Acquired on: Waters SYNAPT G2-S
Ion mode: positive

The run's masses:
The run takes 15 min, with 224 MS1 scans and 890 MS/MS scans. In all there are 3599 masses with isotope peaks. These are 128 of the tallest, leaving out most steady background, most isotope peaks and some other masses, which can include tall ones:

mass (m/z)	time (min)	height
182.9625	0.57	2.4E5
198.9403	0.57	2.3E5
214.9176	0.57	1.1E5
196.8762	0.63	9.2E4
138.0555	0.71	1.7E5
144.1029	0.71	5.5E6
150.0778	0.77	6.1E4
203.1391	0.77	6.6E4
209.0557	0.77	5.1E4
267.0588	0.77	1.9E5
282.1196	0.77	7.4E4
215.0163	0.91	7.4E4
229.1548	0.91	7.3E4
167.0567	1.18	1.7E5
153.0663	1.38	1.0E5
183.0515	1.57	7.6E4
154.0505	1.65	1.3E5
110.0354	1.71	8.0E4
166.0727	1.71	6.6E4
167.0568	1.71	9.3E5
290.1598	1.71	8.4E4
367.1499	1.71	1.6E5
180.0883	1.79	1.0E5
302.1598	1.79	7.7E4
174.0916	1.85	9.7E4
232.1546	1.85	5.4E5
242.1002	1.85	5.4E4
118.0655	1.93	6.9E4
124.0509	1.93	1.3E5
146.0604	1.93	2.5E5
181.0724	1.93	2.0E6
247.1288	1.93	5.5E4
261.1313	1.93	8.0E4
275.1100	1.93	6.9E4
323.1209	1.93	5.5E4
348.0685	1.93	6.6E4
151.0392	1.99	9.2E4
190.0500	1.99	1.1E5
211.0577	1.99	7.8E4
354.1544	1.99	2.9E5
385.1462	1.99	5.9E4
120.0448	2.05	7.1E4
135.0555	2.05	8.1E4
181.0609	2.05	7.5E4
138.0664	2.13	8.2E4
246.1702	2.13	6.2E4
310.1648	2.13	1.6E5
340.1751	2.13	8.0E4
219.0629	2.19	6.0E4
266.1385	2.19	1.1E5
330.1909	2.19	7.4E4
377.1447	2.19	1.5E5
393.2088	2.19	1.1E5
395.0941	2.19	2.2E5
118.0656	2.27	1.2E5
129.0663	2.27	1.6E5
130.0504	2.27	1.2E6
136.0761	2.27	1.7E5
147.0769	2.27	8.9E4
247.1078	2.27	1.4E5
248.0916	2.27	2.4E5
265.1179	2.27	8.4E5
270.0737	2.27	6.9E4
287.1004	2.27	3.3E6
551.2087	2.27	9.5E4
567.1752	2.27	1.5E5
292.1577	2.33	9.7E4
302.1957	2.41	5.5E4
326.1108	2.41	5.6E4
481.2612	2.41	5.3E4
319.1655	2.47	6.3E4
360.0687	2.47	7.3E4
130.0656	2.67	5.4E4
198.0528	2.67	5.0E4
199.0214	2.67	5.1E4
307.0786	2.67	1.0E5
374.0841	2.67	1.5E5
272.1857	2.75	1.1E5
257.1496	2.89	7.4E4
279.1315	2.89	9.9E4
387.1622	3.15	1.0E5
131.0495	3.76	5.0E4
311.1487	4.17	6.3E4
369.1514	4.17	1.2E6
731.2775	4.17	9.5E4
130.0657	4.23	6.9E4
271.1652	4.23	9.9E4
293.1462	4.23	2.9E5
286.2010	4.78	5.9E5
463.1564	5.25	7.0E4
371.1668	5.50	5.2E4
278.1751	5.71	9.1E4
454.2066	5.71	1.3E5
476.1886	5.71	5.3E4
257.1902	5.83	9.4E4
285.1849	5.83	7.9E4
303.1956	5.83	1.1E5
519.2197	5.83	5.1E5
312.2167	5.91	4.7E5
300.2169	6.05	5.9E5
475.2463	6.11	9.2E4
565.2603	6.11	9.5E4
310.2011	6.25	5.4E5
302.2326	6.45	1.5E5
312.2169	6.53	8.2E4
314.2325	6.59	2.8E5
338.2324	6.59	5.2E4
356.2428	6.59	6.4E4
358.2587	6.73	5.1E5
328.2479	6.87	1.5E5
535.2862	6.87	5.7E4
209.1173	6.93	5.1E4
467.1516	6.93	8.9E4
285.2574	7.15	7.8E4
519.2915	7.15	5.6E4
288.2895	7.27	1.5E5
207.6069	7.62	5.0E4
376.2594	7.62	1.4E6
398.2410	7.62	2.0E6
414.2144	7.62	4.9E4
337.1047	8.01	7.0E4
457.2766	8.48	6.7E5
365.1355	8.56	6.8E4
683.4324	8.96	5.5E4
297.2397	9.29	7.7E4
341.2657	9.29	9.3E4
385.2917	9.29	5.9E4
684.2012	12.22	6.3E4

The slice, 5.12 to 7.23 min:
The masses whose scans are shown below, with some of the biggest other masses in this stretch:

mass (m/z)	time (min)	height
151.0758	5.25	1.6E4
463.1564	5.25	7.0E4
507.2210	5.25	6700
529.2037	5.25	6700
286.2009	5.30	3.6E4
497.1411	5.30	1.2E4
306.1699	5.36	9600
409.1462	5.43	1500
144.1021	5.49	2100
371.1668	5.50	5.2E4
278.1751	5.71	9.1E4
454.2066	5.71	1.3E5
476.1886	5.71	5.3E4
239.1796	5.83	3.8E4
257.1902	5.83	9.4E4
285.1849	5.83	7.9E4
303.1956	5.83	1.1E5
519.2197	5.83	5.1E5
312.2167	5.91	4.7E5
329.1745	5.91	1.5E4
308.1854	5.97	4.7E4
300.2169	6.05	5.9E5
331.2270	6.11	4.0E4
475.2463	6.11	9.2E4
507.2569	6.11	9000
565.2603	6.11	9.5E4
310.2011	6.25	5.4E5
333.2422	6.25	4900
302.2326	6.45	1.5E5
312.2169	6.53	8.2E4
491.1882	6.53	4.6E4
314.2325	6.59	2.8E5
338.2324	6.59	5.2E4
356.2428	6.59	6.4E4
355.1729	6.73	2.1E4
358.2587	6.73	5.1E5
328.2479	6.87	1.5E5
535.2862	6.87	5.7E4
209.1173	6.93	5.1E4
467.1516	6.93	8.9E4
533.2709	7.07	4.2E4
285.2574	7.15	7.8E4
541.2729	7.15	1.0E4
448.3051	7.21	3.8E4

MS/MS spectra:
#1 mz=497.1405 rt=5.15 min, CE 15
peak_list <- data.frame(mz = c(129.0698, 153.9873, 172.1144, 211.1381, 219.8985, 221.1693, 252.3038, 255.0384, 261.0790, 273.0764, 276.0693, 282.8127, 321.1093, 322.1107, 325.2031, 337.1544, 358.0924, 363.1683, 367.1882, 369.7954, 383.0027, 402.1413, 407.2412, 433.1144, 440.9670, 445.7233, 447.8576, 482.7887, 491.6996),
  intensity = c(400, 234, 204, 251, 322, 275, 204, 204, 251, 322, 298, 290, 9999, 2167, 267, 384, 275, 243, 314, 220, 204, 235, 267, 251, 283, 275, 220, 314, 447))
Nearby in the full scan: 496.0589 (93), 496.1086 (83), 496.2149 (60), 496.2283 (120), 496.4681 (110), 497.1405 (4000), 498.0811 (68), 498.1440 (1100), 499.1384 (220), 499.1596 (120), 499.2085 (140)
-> Ion formula probably C24H26NaO10+. This scan alone may not settle the call.
Fragment ions:
129.0698 = C10H9+
321.1093 = C18H18NaO4+

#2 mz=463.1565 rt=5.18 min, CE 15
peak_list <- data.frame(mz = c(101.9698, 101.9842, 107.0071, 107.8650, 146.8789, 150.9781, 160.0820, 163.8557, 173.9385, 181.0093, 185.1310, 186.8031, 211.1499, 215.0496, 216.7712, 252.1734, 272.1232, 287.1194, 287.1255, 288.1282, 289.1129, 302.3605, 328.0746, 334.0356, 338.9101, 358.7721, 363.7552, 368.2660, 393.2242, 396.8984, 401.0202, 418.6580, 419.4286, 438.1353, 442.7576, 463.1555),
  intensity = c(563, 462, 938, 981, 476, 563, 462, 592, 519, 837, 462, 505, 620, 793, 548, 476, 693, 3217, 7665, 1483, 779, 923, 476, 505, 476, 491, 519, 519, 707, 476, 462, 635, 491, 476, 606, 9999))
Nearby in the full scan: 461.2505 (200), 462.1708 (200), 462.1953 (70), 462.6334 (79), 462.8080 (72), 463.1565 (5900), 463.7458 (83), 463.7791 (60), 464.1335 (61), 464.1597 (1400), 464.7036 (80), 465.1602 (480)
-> Ion formula probably C21H28NaO10+. This scan alone may not settle the call.
Fragment ions:
181.0093 = C6H6NaO5+
211.1499 = C16H19+
287.1255 = C15H20NaO4+
289.1129 = C9H21O10+
463.1555 = C21H28NaO10+ (precursor)

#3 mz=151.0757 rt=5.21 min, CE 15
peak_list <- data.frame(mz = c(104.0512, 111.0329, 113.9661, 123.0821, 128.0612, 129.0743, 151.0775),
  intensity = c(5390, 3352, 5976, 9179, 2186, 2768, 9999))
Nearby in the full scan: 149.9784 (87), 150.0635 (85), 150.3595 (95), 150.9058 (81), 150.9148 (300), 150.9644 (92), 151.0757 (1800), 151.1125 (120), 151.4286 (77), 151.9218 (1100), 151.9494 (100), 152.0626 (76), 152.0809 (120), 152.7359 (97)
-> The ion is C9H11O2+. This scan alone may not settle the call.

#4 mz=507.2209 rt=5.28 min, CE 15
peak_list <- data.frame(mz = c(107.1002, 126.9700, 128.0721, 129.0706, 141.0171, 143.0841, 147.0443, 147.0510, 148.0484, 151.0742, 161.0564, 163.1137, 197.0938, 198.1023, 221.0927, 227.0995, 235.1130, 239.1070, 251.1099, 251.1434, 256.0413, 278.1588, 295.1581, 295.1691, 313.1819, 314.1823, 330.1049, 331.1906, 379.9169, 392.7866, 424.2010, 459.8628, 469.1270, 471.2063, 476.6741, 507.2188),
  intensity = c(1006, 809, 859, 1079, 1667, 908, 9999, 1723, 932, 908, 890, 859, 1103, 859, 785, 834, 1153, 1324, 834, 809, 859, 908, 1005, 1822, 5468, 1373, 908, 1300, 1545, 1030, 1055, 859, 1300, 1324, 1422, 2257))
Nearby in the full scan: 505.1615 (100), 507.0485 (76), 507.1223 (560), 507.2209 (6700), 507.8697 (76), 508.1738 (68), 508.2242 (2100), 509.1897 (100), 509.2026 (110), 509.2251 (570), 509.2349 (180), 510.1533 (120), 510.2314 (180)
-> Ion formula probably C26H35O10+. This ion alone may not settle the call.
Fragment ions:
129.0706 = C10H9+
141.0171 = C6H5O4+
147.0443 = C9H7O2+
151.0742 = C9H11O2+
235.1130 = C17H15O+
239.1070 = C16H15O2+
251.1434 = C18H19O+
295.1691 = C20H23O2+
313.1819 = C20H25O3+
331.1906 = C20H27O4+
507.2188 = C26H35O10+ (precursor)

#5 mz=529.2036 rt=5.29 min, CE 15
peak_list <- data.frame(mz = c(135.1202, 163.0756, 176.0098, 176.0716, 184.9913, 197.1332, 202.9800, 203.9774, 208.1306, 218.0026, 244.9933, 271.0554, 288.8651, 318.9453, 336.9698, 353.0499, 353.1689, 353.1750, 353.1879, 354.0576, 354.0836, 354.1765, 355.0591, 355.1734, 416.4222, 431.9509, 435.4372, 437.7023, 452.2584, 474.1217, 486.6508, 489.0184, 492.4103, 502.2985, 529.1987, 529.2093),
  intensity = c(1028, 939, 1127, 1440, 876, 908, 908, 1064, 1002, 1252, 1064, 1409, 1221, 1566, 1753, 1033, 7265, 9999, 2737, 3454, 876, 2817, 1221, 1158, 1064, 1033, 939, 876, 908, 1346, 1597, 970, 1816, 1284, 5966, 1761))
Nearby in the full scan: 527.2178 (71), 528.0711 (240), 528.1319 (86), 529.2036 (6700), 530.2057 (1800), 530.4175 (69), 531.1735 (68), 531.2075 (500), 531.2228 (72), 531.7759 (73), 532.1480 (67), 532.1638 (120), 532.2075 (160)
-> Ion formula probably C26H34NaO10+.

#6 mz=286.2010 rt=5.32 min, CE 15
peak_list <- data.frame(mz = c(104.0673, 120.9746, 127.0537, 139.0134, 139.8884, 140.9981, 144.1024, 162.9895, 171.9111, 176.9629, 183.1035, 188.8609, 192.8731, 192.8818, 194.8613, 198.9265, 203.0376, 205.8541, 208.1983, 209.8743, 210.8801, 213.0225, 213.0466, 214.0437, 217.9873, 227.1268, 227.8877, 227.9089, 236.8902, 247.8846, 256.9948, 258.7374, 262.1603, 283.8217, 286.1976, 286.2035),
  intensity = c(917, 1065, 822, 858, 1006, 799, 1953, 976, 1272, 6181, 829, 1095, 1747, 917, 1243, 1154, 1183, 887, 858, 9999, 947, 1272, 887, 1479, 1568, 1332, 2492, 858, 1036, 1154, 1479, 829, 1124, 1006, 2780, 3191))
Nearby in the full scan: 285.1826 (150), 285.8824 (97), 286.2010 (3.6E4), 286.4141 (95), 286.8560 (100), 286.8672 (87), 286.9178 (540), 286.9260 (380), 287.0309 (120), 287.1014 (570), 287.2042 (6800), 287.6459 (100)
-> Ion formula probably C15H28NO4+. This scan alone may not settle the call. Some main peaks are unassigned, so the spectrum may be mixed.

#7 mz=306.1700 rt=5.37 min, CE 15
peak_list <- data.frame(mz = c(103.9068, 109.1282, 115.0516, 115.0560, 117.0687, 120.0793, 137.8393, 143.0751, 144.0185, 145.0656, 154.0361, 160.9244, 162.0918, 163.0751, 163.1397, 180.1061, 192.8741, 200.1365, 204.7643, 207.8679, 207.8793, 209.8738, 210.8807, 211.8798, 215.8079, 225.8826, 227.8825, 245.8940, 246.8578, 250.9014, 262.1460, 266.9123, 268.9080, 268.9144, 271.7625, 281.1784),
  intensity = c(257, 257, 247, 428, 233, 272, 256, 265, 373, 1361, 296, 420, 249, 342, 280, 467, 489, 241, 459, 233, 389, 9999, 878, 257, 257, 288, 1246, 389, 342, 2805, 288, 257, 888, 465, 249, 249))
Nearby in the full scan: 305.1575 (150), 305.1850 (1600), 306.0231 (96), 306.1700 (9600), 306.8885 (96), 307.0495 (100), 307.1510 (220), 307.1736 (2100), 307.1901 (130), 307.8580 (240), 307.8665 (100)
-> Ion formula probably C17H24NO4+. This scan alone may not settle the call. Some main peaks are unassigned, so the spectrum may be mixed.

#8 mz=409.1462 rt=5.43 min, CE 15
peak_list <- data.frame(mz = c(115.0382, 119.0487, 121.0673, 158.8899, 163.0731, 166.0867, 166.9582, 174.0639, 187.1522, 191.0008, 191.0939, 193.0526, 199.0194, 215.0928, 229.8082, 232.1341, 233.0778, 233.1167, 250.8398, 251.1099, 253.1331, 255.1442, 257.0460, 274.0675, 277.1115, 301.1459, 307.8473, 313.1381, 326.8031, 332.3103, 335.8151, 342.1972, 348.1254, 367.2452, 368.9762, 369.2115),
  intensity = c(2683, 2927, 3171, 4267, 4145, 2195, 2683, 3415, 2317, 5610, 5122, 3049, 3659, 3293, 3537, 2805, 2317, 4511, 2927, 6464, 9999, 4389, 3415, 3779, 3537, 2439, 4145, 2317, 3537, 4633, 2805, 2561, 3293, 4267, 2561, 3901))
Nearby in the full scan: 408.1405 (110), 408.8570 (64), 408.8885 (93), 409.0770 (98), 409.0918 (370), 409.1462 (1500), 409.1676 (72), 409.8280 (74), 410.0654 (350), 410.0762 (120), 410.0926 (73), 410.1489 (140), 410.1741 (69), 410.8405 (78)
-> Ion formula probably C18H26NaO9+. This spectrum alone may not be enough to confirm it. Some main peaks are unassigned, so the spectrum may be mixed. The spectrum may be mixed.

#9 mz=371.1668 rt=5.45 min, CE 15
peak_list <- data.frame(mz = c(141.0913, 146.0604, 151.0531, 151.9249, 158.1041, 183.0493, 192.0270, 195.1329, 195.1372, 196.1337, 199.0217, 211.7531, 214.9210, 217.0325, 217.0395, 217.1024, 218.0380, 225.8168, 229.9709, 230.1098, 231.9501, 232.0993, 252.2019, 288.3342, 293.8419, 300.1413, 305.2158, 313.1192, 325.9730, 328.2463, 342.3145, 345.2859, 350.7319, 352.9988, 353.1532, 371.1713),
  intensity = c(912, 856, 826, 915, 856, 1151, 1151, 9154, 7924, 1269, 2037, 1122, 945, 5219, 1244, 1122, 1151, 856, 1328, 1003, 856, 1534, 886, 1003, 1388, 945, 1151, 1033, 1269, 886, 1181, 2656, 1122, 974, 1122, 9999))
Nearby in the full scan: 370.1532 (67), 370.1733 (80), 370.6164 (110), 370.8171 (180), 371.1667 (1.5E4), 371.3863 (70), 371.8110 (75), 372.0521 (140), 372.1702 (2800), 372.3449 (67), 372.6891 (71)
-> Ion formula probably C16H28NaO8+. This scan alone may not settle the call.

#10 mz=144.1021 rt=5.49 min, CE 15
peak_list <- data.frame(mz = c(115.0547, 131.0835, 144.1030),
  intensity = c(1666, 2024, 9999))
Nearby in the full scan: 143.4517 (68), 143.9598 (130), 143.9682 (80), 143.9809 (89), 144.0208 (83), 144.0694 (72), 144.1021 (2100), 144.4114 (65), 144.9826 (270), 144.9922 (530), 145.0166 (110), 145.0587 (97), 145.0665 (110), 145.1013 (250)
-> Ion formula probably C7H14NO2+. This scan alone may not settle the call.

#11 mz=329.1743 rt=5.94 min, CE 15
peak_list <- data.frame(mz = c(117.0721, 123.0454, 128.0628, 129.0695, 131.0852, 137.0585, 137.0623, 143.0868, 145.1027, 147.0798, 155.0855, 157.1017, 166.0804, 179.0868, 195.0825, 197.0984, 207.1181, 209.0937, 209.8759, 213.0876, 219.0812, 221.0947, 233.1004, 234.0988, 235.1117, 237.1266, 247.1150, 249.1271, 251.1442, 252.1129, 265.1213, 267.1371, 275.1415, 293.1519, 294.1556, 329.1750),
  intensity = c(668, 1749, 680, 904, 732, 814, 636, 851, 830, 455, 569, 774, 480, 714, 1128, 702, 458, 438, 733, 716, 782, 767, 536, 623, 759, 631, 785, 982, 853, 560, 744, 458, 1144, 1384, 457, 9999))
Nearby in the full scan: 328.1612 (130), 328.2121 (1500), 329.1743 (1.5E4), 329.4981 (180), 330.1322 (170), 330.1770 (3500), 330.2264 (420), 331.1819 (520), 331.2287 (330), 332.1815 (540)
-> The ion is C20H25O4+.
Fragment ions:
123.0454 = C7H7O2+
129.0695 = C10H9+
131.0852 = C10H11+
137.0585 = C8H9O2+
143.0868 = C11H11+
145.1027 = C11H13+
147.0798 = C10H11O+
155.0855 = C12H11+
157.1017 = C12H13+
179.0868 = C14H11+
207.1181 = C16H15+
235.1117 = C17H15O+
237.1266 = C17H17O+ (C3H8O3 lost)
249.1271 = C18H17O+
251.1442 = C18H19O+ (C2H6O3 lost)
265.1213 = C18H17O2+
267.1371 = C18H19O2+ (C2H6O2 lost)
275.1415 = C20H19O+ (3 H2O lost)
293.1519 = C20H21O2+ (2 H2O lost)
329.1750 = C20H25O4+ (precursor)

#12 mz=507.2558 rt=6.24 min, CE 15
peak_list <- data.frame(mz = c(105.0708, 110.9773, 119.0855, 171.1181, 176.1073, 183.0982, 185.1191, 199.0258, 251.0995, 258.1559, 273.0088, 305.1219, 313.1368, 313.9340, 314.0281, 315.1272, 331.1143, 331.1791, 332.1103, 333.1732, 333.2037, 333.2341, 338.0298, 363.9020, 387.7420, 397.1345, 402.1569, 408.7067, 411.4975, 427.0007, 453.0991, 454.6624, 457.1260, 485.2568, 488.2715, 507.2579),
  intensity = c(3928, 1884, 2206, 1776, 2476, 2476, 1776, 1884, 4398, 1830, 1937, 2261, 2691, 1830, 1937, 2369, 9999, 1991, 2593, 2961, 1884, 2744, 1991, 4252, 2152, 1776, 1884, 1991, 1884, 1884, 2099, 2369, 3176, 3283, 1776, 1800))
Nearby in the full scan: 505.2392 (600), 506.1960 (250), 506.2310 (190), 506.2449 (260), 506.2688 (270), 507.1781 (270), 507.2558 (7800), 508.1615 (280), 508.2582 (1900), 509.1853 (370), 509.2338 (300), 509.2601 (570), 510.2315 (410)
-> Fragments with one fitting formula: 171.1181 C13H15+, 119.0855 C9H11+, 105.0708 C8H9+. Formula: undetermined. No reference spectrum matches.

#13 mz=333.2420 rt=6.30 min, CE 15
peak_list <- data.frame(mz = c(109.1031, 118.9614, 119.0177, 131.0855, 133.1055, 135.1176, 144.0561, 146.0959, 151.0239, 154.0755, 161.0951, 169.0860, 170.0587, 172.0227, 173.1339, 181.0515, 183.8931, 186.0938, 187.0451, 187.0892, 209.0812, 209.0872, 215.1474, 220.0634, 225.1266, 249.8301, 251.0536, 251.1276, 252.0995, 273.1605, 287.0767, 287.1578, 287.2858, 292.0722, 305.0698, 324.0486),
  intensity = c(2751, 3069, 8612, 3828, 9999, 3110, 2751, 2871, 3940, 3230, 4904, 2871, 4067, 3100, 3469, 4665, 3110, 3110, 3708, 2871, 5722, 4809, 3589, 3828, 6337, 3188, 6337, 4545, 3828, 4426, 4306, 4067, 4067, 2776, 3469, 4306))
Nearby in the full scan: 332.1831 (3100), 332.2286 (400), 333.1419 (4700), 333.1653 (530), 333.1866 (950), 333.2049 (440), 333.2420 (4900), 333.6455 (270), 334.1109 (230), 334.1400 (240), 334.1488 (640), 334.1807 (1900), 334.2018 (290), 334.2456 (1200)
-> Ion formula probably C21H33O3+. Some main peaks are unassigned, so the spectrum may be mixed. The spectrum may be mixed.

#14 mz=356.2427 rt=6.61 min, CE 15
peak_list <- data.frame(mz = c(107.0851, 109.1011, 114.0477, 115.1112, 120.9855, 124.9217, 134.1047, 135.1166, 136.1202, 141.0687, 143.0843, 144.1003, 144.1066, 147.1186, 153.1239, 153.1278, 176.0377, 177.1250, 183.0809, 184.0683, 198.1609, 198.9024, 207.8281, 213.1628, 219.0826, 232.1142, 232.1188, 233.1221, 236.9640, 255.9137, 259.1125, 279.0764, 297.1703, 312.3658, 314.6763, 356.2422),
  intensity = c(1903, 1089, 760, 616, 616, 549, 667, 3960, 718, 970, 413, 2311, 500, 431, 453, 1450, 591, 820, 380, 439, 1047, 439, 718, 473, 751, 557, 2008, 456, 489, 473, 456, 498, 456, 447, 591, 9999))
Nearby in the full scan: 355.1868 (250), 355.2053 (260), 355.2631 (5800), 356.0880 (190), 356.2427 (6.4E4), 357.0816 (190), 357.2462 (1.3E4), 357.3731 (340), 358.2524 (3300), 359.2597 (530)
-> The ion is C19H34NO5+. This ion alone may not settle the call.
Fragment ions:
107.0851 = C8H11+
109.1011 = C8H13+
115.1112 = C7H15O+
135.1166 = C10H15+
141.0687 = C11H9+
143.0843 = C11H11+
153.1278 = C10H17O+
183.0809 = C13H11O+
213.1628 = C16H21+
232.1188 = C10H18NO5+
297.1703 = C16H25O5+ (C3H9N lost)
356.2422 = C19H34NO5+ (precursor)

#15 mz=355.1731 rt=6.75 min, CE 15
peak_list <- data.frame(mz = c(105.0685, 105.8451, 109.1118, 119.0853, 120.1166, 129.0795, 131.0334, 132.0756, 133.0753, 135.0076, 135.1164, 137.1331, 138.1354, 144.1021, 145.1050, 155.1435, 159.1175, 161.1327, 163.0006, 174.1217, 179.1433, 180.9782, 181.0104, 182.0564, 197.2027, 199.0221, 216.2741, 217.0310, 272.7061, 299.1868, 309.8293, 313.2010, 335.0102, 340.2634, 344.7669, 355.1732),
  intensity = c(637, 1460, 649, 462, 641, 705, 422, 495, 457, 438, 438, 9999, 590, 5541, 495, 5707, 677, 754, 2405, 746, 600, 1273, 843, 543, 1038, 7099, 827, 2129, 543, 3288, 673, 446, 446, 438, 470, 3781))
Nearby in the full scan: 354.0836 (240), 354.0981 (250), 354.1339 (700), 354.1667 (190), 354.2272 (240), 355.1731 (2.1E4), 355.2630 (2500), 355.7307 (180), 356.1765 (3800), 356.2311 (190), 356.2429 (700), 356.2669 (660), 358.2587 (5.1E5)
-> C16H28NaO7+; most likely C16H28O7 as [M+Na]+. No structure assigned. This scan alone may not settle the call.
Fragment ions:
119.0853 = C9H11+
131.0334 = C5H7O4+
135.1164 = C10H15+
137.1331 = C10H17+
155.1435 = C10H19O+
159.1175 = C12H15+
161.1327 = C12H17+
179.1433 = C12H19O+
181.0104 = C6H6NaO5+
199.0221 = C6H8NaO6+
217.0310 = C6H10NaO7+
355.1732 = C16H28NaO7+ (precursor)
Possible structures for C16H28O7 [M+Na]+ (probability):
CC1CCC(C(C)C)C(OC2OC(C(=O)O)C(O)C(O)C2O)C1 (23%)
other (77%)

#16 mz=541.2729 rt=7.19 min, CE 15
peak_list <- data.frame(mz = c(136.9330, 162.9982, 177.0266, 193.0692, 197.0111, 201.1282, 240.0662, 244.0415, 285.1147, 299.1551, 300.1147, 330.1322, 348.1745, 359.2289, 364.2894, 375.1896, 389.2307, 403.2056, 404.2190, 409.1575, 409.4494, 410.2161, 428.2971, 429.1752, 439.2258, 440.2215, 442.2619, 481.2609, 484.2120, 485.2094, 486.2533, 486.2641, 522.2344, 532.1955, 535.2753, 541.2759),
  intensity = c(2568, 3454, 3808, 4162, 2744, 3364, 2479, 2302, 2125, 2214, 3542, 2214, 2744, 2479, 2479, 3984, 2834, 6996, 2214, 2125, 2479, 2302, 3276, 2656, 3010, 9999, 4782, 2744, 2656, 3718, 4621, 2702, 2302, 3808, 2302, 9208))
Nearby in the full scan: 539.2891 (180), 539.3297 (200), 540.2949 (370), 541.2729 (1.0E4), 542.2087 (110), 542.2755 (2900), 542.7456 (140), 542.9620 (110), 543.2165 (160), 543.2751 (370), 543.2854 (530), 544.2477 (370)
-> Neutral losses: C4H8 to 485.2094. Formula: undetermined. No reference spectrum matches.

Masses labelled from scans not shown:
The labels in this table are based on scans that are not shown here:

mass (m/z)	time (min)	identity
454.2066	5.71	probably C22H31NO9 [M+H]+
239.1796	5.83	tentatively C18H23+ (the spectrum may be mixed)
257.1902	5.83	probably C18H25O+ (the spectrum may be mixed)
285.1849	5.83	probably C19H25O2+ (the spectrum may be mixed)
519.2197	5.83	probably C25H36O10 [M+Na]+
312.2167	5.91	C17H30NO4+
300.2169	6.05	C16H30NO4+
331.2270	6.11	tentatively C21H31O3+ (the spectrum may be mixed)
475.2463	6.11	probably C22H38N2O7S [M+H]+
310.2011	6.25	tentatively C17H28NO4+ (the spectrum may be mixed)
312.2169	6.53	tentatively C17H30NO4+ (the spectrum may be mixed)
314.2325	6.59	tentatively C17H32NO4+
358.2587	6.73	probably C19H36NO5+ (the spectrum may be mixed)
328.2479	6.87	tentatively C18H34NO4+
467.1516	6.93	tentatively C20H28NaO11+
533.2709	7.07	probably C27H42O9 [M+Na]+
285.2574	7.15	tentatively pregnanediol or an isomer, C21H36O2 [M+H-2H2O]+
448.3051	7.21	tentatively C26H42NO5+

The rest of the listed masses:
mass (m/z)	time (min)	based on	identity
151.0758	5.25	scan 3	probably C9H11O2+
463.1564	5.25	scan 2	tentatively C21H28NaO10+
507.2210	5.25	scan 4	tentatively C26H35O10+
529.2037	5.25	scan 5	tentatively C26H34NaO10+
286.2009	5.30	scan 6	tentatively C15H28NO4+ (the spectrum may be mixed)
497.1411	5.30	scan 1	tentatively C24H26NaO10+
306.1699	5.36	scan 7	tentatively C17H24NO4+ (the spectrum may be mixed)
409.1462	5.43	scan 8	tentatively C18H26NaO9+ (the spectrum may be mixed)
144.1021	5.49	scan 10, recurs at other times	tentatively C7H14NO2+ (perhaps background, or a peak's tail)
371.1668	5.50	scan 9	tentatively C16H28NaO8+
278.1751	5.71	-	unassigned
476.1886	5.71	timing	probably [M+Na]+ of the molecule that gives 454.2066 (C22H31NO9)
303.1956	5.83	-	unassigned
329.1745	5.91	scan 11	C20H25O4+
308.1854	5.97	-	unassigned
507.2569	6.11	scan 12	unassigned
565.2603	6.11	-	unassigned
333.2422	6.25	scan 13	tentatively C21H33O3+ (the spectrum may be mixed)
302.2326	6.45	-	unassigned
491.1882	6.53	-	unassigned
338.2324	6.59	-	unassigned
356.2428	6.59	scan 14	probably C19H34NO5+
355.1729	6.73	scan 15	probably C16H28O7 [M+Na]+
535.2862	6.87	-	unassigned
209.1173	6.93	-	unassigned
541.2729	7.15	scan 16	unassigned

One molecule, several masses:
- At 5.71 min, 2 masses probably come from one molecule, C22H31NO9: 454.2066 [M+H]+ and 476.1886 [M+Na]+.